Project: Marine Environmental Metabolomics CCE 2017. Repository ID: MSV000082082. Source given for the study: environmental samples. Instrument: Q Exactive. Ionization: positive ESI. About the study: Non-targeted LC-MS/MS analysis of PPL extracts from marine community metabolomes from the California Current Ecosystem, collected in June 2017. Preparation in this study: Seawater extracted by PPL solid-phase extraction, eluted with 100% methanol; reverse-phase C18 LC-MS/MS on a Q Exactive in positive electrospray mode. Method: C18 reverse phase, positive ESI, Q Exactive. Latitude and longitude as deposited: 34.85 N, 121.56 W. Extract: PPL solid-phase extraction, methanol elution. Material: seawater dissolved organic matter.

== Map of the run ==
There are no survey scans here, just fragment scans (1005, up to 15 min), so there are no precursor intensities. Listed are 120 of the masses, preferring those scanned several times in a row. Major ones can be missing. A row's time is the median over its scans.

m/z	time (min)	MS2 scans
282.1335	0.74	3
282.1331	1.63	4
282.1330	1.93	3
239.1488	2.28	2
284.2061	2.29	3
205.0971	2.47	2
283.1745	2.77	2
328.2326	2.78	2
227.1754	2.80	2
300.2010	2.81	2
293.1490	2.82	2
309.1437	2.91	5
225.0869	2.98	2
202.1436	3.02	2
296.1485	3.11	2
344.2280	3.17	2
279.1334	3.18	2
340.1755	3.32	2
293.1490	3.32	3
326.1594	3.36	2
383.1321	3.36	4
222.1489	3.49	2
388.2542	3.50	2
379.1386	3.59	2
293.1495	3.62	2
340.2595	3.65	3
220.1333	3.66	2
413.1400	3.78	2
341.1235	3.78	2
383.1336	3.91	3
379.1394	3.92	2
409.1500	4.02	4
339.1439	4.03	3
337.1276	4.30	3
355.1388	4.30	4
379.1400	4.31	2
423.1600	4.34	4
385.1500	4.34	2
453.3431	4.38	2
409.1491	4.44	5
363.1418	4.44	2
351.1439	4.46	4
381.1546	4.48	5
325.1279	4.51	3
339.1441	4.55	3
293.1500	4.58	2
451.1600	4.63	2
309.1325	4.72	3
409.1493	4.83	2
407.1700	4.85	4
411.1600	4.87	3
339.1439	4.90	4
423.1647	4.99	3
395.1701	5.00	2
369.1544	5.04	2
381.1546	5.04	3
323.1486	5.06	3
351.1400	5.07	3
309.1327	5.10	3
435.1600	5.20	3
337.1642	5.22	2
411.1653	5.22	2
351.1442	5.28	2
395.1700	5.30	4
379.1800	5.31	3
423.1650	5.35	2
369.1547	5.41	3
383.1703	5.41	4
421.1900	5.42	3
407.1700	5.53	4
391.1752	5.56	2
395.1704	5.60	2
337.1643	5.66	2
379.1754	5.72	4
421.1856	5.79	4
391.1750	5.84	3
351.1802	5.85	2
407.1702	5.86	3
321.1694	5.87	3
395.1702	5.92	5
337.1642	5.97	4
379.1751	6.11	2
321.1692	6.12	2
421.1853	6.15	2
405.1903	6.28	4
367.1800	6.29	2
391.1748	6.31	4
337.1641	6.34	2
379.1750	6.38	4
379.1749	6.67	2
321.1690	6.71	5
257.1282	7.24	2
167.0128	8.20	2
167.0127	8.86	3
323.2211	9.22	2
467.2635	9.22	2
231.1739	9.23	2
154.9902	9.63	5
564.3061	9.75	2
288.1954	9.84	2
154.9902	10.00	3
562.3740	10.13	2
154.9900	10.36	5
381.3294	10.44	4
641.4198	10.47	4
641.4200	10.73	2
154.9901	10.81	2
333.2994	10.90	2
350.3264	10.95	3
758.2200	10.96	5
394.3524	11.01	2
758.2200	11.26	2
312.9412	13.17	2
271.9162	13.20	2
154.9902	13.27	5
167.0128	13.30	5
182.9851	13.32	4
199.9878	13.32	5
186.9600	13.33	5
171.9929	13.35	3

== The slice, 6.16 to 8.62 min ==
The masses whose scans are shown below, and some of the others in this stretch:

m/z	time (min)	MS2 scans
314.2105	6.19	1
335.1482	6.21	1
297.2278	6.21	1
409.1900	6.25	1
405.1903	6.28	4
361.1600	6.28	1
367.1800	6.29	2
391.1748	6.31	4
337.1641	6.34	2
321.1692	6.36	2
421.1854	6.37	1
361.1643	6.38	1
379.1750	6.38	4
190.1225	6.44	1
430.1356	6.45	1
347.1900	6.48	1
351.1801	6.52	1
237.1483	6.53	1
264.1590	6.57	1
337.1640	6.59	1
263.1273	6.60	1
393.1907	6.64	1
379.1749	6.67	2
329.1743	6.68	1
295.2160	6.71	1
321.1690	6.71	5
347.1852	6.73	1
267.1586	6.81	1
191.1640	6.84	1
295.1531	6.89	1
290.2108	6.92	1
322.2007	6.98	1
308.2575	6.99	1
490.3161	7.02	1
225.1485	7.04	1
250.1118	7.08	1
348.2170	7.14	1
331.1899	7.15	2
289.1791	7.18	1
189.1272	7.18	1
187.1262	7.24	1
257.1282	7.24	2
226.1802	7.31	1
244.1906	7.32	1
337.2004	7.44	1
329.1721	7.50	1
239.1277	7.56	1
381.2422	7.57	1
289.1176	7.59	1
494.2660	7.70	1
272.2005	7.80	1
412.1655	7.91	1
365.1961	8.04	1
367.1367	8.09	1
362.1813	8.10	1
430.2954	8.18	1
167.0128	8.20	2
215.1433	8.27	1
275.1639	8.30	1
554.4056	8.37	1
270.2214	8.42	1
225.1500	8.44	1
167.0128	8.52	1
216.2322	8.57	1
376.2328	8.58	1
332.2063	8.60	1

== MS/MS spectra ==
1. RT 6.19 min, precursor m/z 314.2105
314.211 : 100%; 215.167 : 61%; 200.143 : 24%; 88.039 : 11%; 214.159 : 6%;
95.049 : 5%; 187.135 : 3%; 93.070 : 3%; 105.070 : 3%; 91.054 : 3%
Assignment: Ion formula probably C20H28NO2+. This scan alone may not settle the call.
Fragment ions:
88.039 C3H6NO2+
91.054 C7H7+
93.070 C7H9+
95.049 C6H7O+
105.070 C8H9+
200.143 C14H18N+
214.159 C15H20N+
215.167 C15H21N+•
314.211 C20H28NO2+ (precursor)

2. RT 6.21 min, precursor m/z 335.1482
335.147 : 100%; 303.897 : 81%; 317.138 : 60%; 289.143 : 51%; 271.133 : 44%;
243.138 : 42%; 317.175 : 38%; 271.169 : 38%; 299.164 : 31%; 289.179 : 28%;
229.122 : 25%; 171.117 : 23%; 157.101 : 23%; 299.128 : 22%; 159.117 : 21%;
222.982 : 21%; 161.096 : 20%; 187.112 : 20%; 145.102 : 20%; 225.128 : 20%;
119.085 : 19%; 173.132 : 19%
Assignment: The ion is C18H23O6+.
Fragment ions:
119.085 C9H11+
145.102 C11H13+
157.101 C12H13+
159.117 C12H15+
161.096 C11H13O+
171.117 C13H15+
173.132 C13H17+
187.112 C13H15O+
225.128 C16H17O+
229.122 C15H17O2+
243.138 C16H19O2+
271.133 C17H19O3+
289.143 C17H21O4+
299.128 C18H19O4+
317.138 C18H21O5+
335.147 C18H23O6+ (precursor)

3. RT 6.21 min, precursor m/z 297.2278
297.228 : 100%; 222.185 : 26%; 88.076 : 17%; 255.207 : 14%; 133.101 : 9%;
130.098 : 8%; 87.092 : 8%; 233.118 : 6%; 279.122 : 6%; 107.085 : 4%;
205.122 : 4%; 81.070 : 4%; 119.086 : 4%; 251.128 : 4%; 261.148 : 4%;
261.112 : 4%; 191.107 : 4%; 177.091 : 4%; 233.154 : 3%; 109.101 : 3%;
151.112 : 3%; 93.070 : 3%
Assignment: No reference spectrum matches. Candidate ion formulas, none certain: C15H29N4O2+ 0.46. By mass alone: 130.098 C5H12N3O+, 93.070 C7H9+, 88.076 C4H10NO+, 87.092 C4H11N2+, 81.070 C6H9+.

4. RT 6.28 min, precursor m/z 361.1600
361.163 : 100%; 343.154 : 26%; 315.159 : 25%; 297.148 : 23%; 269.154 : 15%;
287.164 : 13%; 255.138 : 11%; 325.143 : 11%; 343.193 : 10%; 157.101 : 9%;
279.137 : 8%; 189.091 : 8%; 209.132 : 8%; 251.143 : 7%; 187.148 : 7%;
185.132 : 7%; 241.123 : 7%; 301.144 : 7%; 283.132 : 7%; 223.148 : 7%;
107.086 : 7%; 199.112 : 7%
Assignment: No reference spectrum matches. Formula: undetermined. By mass alone: 157.101 C12H13+, 107.086 C8H11+.

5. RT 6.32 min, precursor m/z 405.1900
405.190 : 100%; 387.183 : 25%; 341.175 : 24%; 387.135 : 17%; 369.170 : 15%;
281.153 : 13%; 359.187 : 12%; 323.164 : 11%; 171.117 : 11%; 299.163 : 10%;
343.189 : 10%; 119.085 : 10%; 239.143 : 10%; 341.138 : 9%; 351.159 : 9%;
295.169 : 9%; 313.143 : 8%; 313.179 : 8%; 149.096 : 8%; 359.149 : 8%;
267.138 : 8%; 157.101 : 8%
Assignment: C22H29O7+; most likely C22H28O7 as [M+H]+. No structure assigned.
Fragment ions:
119.085 C9H11+
149.096 C10H13O+
157.101 C12H13+
171.117 C13H15+
239.143 C17H19O+
267.138 C18H19O2+
281.153 C19H21O2+
295.169 C20H23O2+
313.143 C19H21O4+
313.179 C20H25O3+
323.164 C21H23O3+
341.138 C20H21O5+
341.175 C21H25O4+
343.189 C21H27O4+
351.159 C22H23O4+
359.149 C20H23O6+
369.170 C22H25O5+
405.190 C22H29O7+ (precursor)

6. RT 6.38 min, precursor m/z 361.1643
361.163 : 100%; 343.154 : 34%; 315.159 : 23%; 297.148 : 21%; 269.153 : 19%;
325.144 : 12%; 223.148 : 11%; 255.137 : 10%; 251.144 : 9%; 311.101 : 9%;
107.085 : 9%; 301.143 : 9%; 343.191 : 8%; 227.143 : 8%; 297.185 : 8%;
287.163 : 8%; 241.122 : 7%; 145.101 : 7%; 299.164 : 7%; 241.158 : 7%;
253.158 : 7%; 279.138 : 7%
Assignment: C20H25O6+; most likely C20H24O6 as [M+H]+. No structure assigned.
Fragment ions:
107.085 C8H11+
145.101 C11H13+
223.148 C17H19+
227.143 C16H19O+
241.122 C16H17O2+
241.158 C17H21O+
251.144 C18H19O+
253.158 C18H21O+
269.153 C18H21O2+
279.138 C19H19O2+
287.163 C18H23O3+
299.164 C19H23O3+
301.143 C18H21O4+
315.159 C19H23O4+
325.144 C20H21O4+
343.154 C20H23O5+
361.163 C20H25O6+ (precursor)

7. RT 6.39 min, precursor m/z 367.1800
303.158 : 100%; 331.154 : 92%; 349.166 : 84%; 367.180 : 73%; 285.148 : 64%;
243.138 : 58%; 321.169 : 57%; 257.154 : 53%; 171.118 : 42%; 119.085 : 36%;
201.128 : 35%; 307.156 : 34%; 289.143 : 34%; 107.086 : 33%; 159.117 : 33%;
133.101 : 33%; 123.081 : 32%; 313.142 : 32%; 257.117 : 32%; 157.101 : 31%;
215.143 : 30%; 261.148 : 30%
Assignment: Likely calcium adduct ion: CaC18H31O5+.

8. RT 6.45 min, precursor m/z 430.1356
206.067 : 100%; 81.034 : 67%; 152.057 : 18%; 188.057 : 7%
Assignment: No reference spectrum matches. Formula: undetermined. By mass alone: 81.034 C5H5O+.

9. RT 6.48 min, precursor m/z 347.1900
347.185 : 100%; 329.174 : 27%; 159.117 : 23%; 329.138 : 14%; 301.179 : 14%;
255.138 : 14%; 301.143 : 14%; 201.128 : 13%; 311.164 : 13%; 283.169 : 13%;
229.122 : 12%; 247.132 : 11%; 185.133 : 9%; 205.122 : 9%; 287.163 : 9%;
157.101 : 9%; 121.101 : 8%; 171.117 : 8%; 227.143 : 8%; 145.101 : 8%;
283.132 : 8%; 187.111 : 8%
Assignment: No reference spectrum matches. Formula: undetermined. By mass alone: 171.117 C13H15+, 159.117 C12H15+, 157.101 C12H13+, 145.101 C11H13+, 121.101 C9H13+.

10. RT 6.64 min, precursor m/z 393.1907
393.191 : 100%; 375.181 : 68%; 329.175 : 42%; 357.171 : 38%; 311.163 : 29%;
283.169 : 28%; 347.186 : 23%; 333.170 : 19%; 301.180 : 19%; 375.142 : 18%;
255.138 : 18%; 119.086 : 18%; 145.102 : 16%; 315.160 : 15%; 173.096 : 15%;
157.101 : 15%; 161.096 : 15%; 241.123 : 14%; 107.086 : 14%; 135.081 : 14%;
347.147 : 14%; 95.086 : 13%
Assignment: C21H29O7+; most likely C21H28O7 as [M+H]+. No structure assigned. Class: Prenol lipids.
Fragment ions:
95.086 C7H11+
107.086 C8H11+
119.086 C9H11+
135.081 C9H11O+
145.102 C11H13+
157.101 C12H13+
161.096 C11H13O+
173.096 C12H13O+
241.123 C16H17O2+
255.138 C17H19O2+
283.169 C19H23O2+
301.180 C19H25O3+
311.163 C20H23O3+
315.160 C19H23O4+
329.175 C20H25O4+
333.170 C19H25O5+
347.186 C20H27O5+
375.181 C21H27O6+
393.191 C21H29O7+ (precursor)

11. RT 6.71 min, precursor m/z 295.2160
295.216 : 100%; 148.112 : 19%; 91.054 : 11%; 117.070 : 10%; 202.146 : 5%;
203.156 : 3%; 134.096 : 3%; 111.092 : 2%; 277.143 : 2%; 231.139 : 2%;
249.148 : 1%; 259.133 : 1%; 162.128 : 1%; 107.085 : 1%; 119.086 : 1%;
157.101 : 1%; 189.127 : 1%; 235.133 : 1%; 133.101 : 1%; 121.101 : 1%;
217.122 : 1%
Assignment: The ion is C20H27N2+.
Fragment ions:
91.054 C7H7+
107.085 C8H11+
111.092 C6H11N2+
117.070 C9H9+
119.086 C9H11+
121.101 C9H13+
133.101 C10H13+
134.096 C9H12N+
148.112 C10H14N+
157.101 C12H13+
162.128 C11H16N+
202.146 C13H18N2+•
295.216 C20H27N2+ (precursor)

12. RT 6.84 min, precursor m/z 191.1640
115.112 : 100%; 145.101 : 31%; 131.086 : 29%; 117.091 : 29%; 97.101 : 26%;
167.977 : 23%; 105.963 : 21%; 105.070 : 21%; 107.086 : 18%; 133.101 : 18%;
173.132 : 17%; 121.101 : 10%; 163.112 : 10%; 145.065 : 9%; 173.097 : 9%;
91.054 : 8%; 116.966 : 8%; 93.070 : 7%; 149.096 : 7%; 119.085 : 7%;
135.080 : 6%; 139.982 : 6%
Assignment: C10H23O3+; most likely C10H22O3 as [M+H]+. No structure assigned.
Fragment ions:
93.070 C7H9+
97.101 C7H13+
107.086 C8H11+
115.112 C7H15O+
117.091 C6H13O2+
121.101 C9H13+

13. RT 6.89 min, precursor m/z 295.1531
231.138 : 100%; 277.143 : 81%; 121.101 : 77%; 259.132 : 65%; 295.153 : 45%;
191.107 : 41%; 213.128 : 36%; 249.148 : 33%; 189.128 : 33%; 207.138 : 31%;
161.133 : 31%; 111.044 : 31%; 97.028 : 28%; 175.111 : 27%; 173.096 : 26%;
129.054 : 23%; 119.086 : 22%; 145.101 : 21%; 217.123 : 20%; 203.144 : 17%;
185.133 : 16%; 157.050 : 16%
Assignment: C16H23O5+; most likely C16H22O5 as [M+H]+. No structure assigned.
Fragment ions:
97.028 C5H5O2+
111.044 C6H7O2+
119.086 C9H11+
121.101 C9H13+
129.054 C6H9O3+
145.101 C11H13+
157.050 C7H9O4+
161.133 C12H17+
173.096 C12H13O+
175.111 C12H15O+
185.133 C14H17+
189.128 C13H17O+
191.107 C12H15O2+
203.144 C14H19O+
207.138 C13H19O2+
213.128 C15H17O+
217.123 C14H17O2+
231.138 C15H19O2+
249.148 C15H21O3+
259.132 C16H19O3+
277.143 C16H21O4+
295.153 C16H23O5+ (precursor)

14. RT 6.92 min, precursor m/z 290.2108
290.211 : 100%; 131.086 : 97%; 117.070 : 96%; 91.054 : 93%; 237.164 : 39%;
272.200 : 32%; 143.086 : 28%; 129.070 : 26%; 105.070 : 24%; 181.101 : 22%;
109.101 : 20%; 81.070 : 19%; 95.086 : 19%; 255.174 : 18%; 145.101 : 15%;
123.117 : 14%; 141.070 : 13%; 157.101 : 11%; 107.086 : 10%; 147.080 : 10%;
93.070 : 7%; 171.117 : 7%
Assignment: The ion is C18H28NO2+.
Fragment ions:
81.070 C6H9+
91.054 C7H7+
93.070 C7H9+
95.086 C7H11+
105.070 C8H9+
107.086 C8H11+
109.101 C8H13+
117.070 C9H9+
123.117 C9H15+
129.070 C10H9+
131.086 C10H11+
141.070 C11H9+
143.086 C11H11+
145.101 C11H13+
147.080 C10H11O+
157.101 C12H13+
171.117 C13H15+
237.164 C18H21+
255.174 C18H23O+
272.200 C18H26NO+
290.211 C18H28NO2+ (precursor)

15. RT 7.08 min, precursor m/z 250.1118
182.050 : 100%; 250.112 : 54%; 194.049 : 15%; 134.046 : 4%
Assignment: Tentatively N-(3-methylbut-2-enyl)-2-methylsulfanyl-7H-purin-6-amine, CSc1nc(NCC=C(C)C)c2[nH]cnc2n1 (C11H15N5S, [M+H]+).
Chance of each structure for C11H15N5S [M+H]+:
N-(3-methylbut-2-enyl)-2-methylsulfanyl-7H-purin-6-amine, CSc1nc(NCC=C(C)C)c2[nH]cnc2n1, p=61%
something else, p=39%
Fragment ions:
134.046 C5H4N5+
182.050 C6H8N5S+
194.049 C7H8N5S+
250.112 C11H16N5S+ (precursor)

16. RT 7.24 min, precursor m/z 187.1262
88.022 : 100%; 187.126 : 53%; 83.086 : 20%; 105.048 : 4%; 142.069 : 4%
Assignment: Likely 3-cyclohexyl-1,1-dimethylthiourea, CN(C)C(=S)NC1CCCCC1 (C9H18N2S, [M+H]+).
Chance of each structure for C9H18N2S [M+H]+:
3-cyclohexyl-1,1-dimethylthiourea, CN(C)C(=S)NC1CCCCC1, p=76%
something else, p=24%
Fragment ions:
83.086 C6H11+ (*C1CCCCC1)
88.022 C3H6NS+
105.048 C3H9N2S+
142.069 C7H12NS+
187.126 C9H19N2S+ (precursor)

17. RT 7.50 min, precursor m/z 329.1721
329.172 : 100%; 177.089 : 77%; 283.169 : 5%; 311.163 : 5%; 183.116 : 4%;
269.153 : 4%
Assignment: The ion is C18H26NaO4+. Another ion of the same compound would help confirm this.
Fragment ions:
177.089 C9H14NaO2+
183.116 C14H15+
269.153 C18H21O2+
311.163 C18H24NaO3+
329.172 C18H26NaO4+ (precursor)

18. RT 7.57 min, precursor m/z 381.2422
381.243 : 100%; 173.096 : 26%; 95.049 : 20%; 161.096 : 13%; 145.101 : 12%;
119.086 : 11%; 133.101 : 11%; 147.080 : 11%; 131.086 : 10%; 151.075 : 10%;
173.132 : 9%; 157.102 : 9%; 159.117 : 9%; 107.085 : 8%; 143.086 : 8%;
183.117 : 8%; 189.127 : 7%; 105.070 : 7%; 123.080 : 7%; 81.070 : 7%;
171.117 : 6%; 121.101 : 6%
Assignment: The ion is C25H33O3+.
Fragment ions:
81.070 C6H9+
95.049 C6H7O+
105.070 C8H9+
107.085 C8H11+
119.086 C9H11+
121.101 C9H13+
123.080 C8H11O+
131.086 C10H11+
133.101 C10H13+
143.086 C11H11+
145.101 C11H13+
147.080 C10H11O+
151.075 C9H11O2+
157.102 C12H13+
159.117 C12H15+
161.096 C11H13O+
171.117 C13H15+
173.096 C12H13O+
173.132 C13H17+
183.117 C14H15+
189.127 C13H17O+
381.243 C25H33O3+ (precursor)

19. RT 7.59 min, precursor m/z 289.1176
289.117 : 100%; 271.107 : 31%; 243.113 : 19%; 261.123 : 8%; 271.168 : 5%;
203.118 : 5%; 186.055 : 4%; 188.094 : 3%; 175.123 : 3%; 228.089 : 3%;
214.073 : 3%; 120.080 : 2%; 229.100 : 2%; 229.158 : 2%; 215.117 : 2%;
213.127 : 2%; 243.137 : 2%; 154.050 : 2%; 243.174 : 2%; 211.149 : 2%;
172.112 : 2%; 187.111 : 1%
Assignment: C15H17N2O4+; most likely C15H16N2O4 as [M+H]+. No structure assigned.
Fragment ions:
120.080 C8H10N+
154.050 C7H8NO3+
172.112 C12H14N+
175.123 C11H15N2+
186.055 C11H8NO2+
187.111 C13H15O+
188.094 C11H12N2O+•
203.118 C12H15N2O+
215.117 C13H15N2O+
243.113 C14H15N2O2+
261.123 C14H17N2O3+
271.107 C15H15N2O3+
289.117 C15H17N2O4+ (precursor)

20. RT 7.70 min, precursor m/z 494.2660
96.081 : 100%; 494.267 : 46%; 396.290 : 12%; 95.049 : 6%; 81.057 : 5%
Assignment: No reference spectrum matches. Candidate ion formulas, none certain: C26H41NO6P+ 0.87. If right, neutral C26H40NO6P, [M+H]+. Assuming C26H41NO6P+: fragment formulas: 396.290 C26H38NO2+, 96.081 C6H10N+, 95.049 C6H7O+. Losses from the precursor: H3PO4 to 396.290.

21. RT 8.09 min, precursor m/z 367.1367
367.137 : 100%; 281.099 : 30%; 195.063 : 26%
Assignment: The ion is C16H24NaO8+.
Fragment ions:
195.063 C8H12NaO4+
281.099 C12H18NaO6+
367.137 C16H24NaO8+ (precursor)

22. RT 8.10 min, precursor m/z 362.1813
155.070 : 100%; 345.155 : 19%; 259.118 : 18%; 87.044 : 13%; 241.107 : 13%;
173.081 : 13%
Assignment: Tentatively CC1CC(=O)OC(C)CC(=O)OC(C)CC(=O)OC(C)CC(=O)O1 (C16H24O8, [M+NH4]+).
Chance of each structure for C16H24O8 [M+NH4]+:
CC1CC(=O)OC(C)CC(=O)OC(C)CC(=O)OC(C)CC(=O)O1, p=60%
something else, p=40%
Fragment ions:
87.044 C4H7O2+
155.070 C8H11O3+
173.081 C8H13O4+
241.107 C12H17O5+
259.118 C12H19O6+
345.155 C16H25O8+

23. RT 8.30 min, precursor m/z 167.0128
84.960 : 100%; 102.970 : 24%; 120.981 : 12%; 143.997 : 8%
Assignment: Reads as inorganic or metal-containing ion.

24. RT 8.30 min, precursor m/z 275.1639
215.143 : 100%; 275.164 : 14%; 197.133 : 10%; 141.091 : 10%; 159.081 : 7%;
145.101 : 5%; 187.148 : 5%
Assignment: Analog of Arglabin (C=C1C(=O)OC2C1CCC1(C)OC13CC=C(C)C23); mass difference +28.0313, +C2H4. So [M+H]+ of C17H22O3. The scaffold is a hypothesis.
Fragment ions:
145.101 C11H13+
159.081 C11H11O+
187.148 C14H19+
197.133 C15H17+
215.143 C15H19O+
275.164 C17H23O3+ (precursor)

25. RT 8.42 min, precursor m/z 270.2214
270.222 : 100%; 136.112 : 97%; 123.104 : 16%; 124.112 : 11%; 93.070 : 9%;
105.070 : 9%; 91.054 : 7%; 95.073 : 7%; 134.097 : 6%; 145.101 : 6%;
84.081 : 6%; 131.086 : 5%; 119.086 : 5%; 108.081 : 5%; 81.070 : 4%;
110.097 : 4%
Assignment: The ion is C19H28N+.
Fragment ions:
81.070 C6H9+
84.081 C5H10N+
91.054 C7H7+
93.070 C7H9+
105.070 C8H9+
108.081 C7H10N+
110.097 C7H12N+
119.086 C9H11+
124.112 C8H14N+
131.086 C10H11+
134.097 C9H12N+
136.112 C9H14N+
145.101 C11H13+
270.222 C19H28N+ (precursor)

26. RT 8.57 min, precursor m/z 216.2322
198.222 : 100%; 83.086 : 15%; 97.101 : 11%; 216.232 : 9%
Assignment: Tentatively the lipid SPB 13:0;O (C13H29NO, [M+H]+).
Fragment ions:
83.086 C6H11+
97.101 C7H13+
198.222 C13H28N+
216.232 C13H30NO+ (precursor)

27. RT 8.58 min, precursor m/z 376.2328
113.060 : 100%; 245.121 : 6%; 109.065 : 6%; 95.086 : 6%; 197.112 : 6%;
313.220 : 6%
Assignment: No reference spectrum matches. Candidate ion formulas, none certain: C18H34NO7+ 0.38. By mass alone: 113.060 C6H9O2+, 109.065 C7H9O+, 95.086 C7H11+.

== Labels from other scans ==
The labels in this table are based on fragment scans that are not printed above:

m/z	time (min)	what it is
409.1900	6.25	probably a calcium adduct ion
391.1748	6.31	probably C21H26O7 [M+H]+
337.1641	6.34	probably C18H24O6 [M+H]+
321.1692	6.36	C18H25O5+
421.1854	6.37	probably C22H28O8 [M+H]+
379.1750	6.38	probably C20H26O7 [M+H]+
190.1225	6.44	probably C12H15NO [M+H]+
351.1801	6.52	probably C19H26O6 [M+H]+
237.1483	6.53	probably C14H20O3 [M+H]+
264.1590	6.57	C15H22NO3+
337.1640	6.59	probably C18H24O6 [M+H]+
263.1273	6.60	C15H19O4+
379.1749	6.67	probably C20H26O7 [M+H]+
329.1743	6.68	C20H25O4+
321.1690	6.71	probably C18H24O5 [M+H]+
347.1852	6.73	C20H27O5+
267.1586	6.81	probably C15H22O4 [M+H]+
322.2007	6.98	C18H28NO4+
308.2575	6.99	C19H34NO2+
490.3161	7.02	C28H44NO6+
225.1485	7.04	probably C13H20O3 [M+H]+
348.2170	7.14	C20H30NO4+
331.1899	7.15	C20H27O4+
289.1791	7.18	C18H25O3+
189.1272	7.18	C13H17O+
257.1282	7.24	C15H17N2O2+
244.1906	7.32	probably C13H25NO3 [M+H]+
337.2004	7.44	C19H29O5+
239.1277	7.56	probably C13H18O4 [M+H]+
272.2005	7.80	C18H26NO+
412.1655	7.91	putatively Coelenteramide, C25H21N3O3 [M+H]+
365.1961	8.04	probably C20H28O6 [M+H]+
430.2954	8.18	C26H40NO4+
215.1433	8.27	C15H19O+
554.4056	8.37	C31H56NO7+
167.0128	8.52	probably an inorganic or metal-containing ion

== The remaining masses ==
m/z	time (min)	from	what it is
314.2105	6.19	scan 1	tentatively C20H28NO2+
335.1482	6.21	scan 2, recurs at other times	C18H23O6+ (perhaps background, or a peak's tail)
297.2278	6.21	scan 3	unassigned
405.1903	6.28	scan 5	probably C22H28O7 [M+H]+
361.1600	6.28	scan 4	unassigned
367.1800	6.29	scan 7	probably a calcium adduct ion
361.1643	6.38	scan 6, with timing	probably [M+H-H2O]+ of the molecule that gives 379.1750 (C20H26O7)
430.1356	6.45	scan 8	unassigned
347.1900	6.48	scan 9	unassigned
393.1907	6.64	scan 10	probably C21H28O7 [M+H]+
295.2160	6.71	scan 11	C20H27N2+
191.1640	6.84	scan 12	probably C10H22O3 [M+H]+
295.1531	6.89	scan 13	probably C16H22O5 [M+H]+
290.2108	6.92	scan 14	C18H28NO2+
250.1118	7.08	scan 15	tentatively N-(3-methylbut-2-enyl)-2-methylsulfanyl-7H-purin-6-amine, C11H15N5S [M+H]+
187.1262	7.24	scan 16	likely 3-cyclohexyl-1,1-dimethylthiourea, C9H18N2S [M+H]+
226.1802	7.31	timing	probably [M+H-H2O]+ of the molecule that gives 244.1906 (C13H25NO3)
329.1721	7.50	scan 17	probably C18H26NaO4+
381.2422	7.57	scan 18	C25H33O3+
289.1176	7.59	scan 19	probably C15H16N2O4 [M+H]+
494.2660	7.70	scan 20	unassigned
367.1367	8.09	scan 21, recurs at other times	C16H24NaO8+ (perhaps background, or a peak's tail)
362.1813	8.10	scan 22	tentatively CC1CC(=O)OC(C)CC(=O)OC(C)CC(=O)OC(C)CC(=O)O1, C16H24O8 [M+NH4]+
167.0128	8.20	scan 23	probably an inorganic or metal-containing ion
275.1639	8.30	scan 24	probably C17H22O3 [M+H]+
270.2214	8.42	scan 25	C19H28N+
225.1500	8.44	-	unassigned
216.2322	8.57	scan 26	tentatively SPB 13:0;O, C13H29NO [M+H]+
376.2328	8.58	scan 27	unassigned
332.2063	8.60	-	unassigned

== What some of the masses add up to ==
- At 6.38 min, 2 masses probably come from one molecule, C20H26O7: 379.1750 [M+H]+ and 361.1643 [M+H-H2O]+.
- At 7.32 min, 2 masses probably come from one molecule, C13H25NO3: 244.1906 [M+H]+ and 226.1802 [M+H-H2O]+.